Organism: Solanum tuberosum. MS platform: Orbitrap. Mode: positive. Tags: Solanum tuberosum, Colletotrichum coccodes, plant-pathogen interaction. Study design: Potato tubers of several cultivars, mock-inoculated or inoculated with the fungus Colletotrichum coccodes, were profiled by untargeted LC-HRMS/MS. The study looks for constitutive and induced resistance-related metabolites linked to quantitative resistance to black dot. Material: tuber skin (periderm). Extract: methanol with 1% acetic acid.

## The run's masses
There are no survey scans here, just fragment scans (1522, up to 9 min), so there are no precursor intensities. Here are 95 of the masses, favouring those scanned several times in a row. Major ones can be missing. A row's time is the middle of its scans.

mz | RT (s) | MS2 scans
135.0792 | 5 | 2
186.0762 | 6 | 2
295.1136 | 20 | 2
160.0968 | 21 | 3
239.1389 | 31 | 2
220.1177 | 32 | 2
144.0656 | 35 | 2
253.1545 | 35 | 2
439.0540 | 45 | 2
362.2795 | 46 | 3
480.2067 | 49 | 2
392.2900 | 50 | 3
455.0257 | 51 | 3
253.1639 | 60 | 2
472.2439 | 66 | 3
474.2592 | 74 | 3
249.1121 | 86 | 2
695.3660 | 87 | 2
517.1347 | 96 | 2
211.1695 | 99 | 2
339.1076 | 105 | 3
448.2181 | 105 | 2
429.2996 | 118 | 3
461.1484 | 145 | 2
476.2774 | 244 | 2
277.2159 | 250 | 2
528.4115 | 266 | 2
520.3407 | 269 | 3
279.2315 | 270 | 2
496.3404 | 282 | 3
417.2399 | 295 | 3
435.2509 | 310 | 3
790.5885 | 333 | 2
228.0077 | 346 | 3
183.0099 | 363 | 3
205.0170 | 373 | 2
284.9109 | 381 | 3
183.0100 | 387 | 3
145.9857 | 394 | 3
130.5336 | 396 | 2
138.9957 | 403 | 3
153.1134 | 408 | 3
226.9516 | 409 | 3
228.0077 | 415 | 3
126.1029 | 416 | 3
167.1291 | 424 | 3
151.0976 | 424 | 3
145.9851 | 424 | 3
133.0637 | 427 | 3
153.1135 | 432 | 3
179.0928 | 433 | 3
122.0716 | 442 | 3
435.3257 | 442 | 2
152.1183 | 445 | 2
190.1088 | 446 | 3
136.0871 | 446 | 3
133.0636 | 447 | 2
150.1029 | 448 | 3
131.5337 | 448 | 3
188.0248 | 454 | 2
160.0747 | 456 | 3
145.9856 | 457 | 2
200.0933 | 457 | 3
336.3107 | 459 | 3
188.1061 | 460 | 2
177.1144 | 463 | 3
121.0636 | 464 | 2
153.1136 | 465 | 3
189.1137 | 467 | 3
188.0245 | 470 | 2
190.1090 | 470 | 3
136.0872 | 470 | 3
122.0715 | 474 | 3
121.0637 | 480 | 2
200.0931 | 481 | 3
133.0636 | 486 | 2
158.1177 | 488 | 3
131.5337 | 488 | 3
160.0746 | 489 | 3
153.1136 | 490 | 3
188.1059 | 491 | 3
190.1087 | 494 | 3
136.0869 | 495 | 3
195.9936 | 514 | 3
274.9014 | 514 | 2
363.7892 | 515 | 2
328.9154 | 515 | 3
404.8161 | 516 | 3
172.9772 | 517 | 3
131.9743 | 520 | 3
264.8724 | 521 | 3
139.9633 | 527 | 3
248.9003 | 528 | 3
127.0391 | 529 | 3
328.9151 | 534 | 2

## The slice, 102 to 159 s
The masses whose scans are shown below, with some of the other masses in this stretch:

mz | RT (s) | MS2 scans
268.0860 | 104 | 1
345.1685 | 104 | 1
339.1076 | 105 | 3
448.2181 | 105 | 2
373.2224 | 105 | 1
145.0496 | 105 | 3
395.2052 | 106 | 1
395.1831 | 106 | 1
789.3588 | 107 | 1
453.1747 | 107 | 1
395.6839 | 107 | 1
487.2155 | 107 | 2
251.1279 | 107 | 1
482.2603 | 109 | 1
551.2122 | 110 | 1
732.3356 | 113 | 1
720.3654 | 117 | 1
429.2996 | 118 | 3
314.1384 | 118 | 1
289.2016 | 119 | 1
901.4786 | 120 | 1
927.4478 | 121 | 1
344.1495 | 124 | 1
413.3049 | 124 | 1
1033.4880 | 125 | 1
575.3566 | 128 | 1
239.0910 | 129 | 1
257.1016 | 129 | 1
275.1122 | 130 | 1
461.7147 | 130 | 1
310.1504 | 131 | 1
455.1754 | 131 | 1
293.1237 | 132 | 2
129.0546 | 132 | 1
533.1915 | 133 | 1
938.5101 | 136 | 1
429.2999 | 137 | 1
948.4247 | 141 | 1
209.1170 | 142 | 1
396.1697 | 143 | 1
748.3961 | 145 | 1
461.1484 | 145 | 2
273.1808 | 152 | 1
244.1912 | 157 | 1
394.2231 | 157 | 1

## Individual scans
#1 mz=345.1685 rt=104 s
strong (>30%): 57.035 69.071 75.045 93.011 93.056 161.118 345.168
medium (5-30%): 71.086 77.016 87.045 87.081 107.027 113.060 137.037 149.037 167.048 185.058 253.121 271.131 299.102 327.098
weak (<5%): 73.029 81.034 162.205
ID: Small ions: 93.056 C3H9O3+, 87.045 C4H7O2+, 75.045 C3H7O2+, 69.071 C5H9+, 57.035 C3H5O+.

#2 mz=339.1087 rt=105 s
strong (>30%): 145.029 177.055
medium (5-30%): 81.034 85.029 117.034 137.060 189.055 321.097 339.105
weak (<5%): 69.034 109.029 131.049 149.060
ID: Fragments: 321.097 C16H17O7+, 177.055 C10H9O3+, 145.029 C9H5O2+, 137.060 C8H9O2+. Tentatively HY-N2723, COc1cc(C=CC(=O)OCC2OC(O)C(O)C(O)C2O)ccc1O or a related isomer (C16H20O9, [M+H-H2O]+). Class: Cinnamic acids and derivatives.
Possible structures for C16H20O9 [M+H-H2O]+ (probability):
HY-N2723, COc1cc(C=CC(=O)OCC2OC(O)C(O)C(O)C2O)ccc1O (19%)
Feruloyl Hexoside, COc1cc(C=CC(=O)OC2OC(CO)C(O)C(O)C2O)ccc1O (14%)
not listed (67%)

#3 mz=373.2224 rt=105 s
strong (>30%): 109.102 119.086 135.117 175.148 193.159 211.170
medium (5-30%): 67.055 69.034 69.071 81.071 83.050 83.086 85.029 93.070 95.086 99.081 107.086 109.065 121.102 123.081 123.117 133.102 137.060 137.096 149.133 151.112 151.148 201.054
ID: Peaks explained: 211.170 C13H23O2+, 135.117 C10H15+, 109.102 C8H13+. C19H33O7+; most likely C19H32O7 as [M+H]+. No structure assigned. Class: Fatty Acyls.
Possible structures for C19H32O7 [M+H]+ (probability):
CC1=CC(=O)CC(C)(C)C1CCC(C)OC1OC(CO)C(O)C(O)C1O (12%)
not listed (88%)

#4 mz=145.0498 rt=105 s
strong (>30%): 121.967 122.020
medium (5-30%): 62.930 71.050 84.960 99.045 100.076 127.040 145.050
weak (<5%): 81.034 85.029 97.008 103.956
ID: Assigned product ions: 127.040 C6H7O3+, 99.045 C5H7O2+, 71.050 C4H7O+. Composition C6H9O4+; not identified further. Much of the strong signal is not assigned to this ion.

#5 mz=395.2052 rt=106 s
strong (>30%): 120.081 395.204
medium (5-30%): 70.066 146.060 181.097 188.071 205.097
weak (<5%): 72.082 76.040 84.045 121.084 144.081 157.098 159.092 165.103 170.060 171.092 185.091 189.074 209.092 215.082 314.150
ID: Comes out with scan 3, and together they fit one molecule, C19H32O7, as [M+H]+ there and [M+Na]+ here. Without that clue: Small ions: 120.081 C8H10N+, 84.045 C4H6NO+, 72.082 C4H10N+, 70.066 C4H8N+. Possible markers: 120.081 (phenylalanine immonium), 70.066 (proline immonium).

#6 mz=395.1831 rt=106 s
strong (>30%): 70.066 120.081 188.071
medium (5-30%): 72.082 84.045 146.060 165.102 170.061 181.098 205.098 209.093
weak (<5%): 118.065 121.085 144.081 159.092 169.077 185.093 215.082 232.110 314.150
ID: Small ions: 120.081 C8H10N+, 84.045 C4H6NO+, 72.082 C4H10N+, 70.066 C4H8N+. Possible markers: 120.081 (phenylalanine immonium), 70.066 (proline immonium).

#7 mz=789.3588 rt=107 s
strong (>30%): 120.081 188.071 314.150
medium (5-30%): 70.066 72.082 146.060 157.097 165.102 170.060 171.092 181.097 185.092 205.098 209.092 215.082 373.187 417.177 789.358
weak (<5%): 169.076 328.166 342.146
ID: Small ions: 171.092 C11H11N2+, 120.081 C8H10N+, 72.082 C4H10N+, 70.066 C4H8N+. Possible markers: 120.081 (phenylalanine immonium).

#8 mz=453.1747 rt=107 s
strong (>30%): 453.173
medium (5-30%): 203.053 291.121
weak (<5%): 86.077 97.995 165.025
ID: Composition C20H30NaO10+; not identified further. This scan alone may not settle the call.
Possible structures for C20H30O10 [M+Na]+ (probability):
CC=C1C(OC2OC(CO)C(O)C(O)C2O)OC=C(C(C)=O)C1CC(=O)OCCC (10%)
CC(C=CC(=O)O)=CC=CCC(OC1OC(CO)C(O)C(O)C1O)C(C)CC(=O)O (5%)
CC=C1C(OC2OC(CO)C(O)C(O)C2O)CC=C(C(=O)OC)C1(C)CC(=O)OC (5%)
not listed (80%)

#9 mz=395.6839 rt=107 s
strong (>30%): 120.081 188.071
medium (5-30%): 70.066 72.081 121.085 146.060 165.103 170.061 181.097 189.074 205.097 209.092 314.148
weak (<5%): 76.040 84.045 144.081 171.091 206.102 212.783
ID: Small ions: 120.081 C8H10N+, 72.081 C4H10N+, 70.066 C4H8N+. Possible markers: 120.081 (phenylalanine immonium), 70.066 (proline immonium).

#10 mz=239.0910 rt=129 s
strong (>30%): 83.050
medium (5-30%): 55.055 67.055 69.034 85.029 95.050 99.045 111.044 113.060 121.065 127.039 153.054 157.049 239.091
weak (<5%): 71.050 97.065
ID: Fragment formulas: 111.044 C6H7O2+, 95.050 C6H7O+, 83.050 C5H7O+. Composition C12H15O5+; not identified further.

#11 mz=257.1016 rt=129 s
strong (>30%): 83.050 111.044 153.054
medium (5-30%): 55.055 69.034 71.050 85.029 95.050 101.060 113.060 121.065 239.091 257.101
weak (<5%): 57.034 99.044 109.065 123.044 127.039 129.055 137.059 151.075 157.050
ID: Composition C12H17O6+; not identified further. This ion alone may not settle the call.

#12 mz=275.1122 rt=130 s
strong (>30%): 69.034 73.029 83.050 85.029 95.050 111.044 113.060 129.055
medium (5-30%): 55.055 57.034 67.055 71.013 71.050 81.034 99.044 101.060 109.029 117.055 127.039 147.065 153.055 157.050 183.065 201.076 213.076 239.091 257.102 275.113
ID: Fragments: 111.044 C6H7O2+, 85.029 C4H5O2+, 83.050 C5H7O+, 69.034 C4H5O+. Ion formula probably C12H19O7+.

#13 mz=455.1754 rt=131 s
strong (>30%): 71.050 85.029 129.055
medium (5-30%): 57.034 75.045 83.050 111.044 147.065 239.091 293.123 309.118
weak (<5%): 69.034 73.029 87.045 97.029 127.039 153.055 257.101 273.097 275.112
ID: Assigned ions: 147.065 C6H11O4+, 129.055 C6H9O3+, 111.044 C6H7O2+, 85.029 C4H5O2+, 83.050 C5H7O+, 71.050 C4H7O+. Composition C18H31O13+; not identified further. Class: Organooxygen compounds.

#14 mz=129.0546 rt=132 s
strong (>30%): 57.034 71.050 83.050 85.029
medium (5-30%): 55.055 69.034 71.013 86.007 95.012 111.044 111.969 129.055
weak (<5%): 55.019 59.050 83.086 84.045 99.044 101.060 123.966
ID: Peaks explained: 85.029 C4H5O2+, 71.050 C4H7O+. Composition C6H9O3+; not identified further.

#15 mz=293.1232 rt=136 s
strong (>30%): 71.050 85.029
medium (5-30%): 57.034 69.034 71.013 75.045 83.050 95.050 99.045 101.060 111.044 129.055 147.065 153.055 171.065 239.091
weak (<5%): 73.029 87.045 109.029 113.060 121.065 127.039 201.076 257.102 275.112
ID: Fragments: 129.055 C6H9O3+, 85.029 C4H5O2+, 71.050 C4H7O+. Composition C12H21O8+; not identified further.

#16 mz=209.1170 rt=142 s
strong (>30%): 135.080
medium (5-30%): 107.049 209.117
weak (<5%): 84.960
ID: Assigned product ions: 135.080 C9H11O+, 107.049 C7H7O+. Composition C12H17O3+; not identified further.

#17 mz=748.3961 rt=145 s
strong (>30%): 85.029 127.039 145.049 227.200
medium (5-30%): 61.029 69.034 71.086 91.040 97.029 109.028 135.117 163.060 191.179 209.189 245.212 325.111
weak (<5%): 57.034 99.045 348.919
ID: Assigned product ions: 227.200 C14H27O2+, 85.029 C4H5O2+. Composition C32H62NO18+; not identified further.

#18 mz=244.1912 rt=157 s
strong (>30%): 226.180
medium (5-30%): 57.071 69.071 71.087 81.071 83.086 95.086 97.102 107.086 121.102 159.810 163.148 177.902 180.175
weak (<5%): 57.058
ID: Fragments: 226.180 C13H24NO2+, 180.175 C12H22N+, 163.148 C12H19+. C13H26NO3+; most likely C13H25NO3 as [M+H]+. No structure assigned. Class: Fatty Acyls.
Possible structures for C13H25NO3 [M+H]+ (probability):
13-amino-13-oxotridecanoic acid, NC(=O)CCCCCCCCCCCC(=O)O (in silico) (21%)
not listed (79%)

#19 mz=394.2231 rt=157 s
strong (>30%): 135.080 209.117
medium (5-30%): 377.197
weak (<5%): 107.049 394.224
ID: Assigned ions: 377.197 C21H29O6+, 209.117 C12H17O3+, 135.080 C9H11O+, 107.049 C7H7O+. Bisphenol A bis(2,3-dihydroxypropyl) ether, CC(C)(c1ccc(OCC(O)CO)cc1)c1ccc(OCC(O)CO)cc1; C21H28O6, [M+NH4]+. No standard was run. Class: Benzene and substituted derivatives.
Possible structures for C21H28O6 [M+NH4]+ (probability):
Bisphenol A bis(2,3-dihydroxypropyl) ether, CC(C)(c1ccc(OCC(O)CO)cc1)c1ccc(OCC(O)CO)cc1 (93%)
not listed (7%)

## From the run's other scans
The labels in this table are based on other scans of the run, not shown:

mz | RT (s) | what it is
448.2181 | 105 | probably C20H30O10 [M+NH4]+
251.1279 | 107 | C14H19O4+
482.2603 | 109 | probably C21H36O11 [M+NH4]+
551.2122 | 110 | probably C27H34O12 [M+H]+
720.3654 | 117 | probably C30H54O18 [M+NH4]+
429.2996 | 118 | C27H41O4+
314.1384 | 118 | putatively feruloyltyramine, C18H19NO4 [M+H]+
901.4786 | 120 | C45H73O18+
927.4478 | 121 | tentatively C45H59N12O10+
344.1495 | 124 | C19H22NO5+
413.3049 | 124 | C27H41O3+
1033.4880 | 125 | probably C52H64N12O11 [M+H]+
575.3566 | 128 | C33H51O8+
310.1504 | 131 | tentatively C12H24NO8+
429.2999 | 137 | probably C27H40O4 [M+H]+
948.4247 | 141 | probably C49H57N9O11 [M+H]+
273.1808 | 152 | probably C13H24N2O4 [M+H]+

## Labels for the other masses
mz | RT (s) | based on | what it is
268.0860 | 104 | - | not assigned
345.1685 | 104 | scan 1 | not assigned
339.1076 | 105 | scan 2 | tentatively HY-N2723 or an isomer, C16H20O9 [M+H-H2O]+
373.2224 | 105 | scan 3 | probably C19H32O7 [M+H]+
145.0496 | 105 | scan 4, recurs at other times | probably C6H9O4+ (the spectrum may be mixed) (perhaps background, or a peak's tail)
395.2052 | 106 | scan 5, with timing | probably [M+Na]+ of the molecule that gives 373.2224 (C19H32O7)
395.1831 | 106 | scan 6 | not assigned
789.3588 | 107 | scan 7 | not assigned
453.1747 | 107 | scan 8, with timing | probably [M+Na]+ of the molecule that gives 448.2181 (C20H30O10)
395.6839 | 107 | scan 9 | not assigned
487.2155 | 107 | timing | probably [M+Na]+ of the molecule that gives 482.2603 (C21H36O11)
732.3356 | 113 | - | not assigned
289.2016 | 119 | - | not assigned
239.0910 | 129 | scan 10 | C12H15O5+
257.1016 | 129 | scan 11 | probably C12H17O6+
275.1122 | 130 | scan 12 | tentatively C12H19O7+
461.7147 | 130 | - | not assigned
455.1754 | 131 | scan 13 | C18H31O13+
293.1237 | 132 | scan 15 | C12H21O8+
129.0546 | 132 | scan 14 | C6H9O3+
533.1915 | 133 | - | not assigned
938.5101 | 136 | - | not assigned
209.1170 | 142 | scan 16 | C12H17O3+
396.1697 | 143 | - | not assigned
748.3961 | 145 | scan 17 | C32H62NO18+
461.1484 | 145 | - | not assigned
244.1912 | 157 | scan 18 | probably C13H25NO3 [M+H]+
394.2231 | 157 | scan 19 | Bisphenol A bis(2,3-dihydroxypropyl) ether, C21H28O6 [M+NH4]+, usually a lab contaminant

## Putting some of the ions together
- At 105 s, 2 masses probably come from one molecule, C20H30O10: 448.2181 [M+NH4]+ and 453.1747 [M+Na]+.
- At 105 s, 2 masses probably come from one molecule, C19H32O7: 373.2224 [M+H]+ and 395.2052 [M+Na]+.
- At 109 s, 2 masses probably come from one molecule, C21H36O11: 482.2603 [M+NH4]+ and 487.2155 [M+Na]+.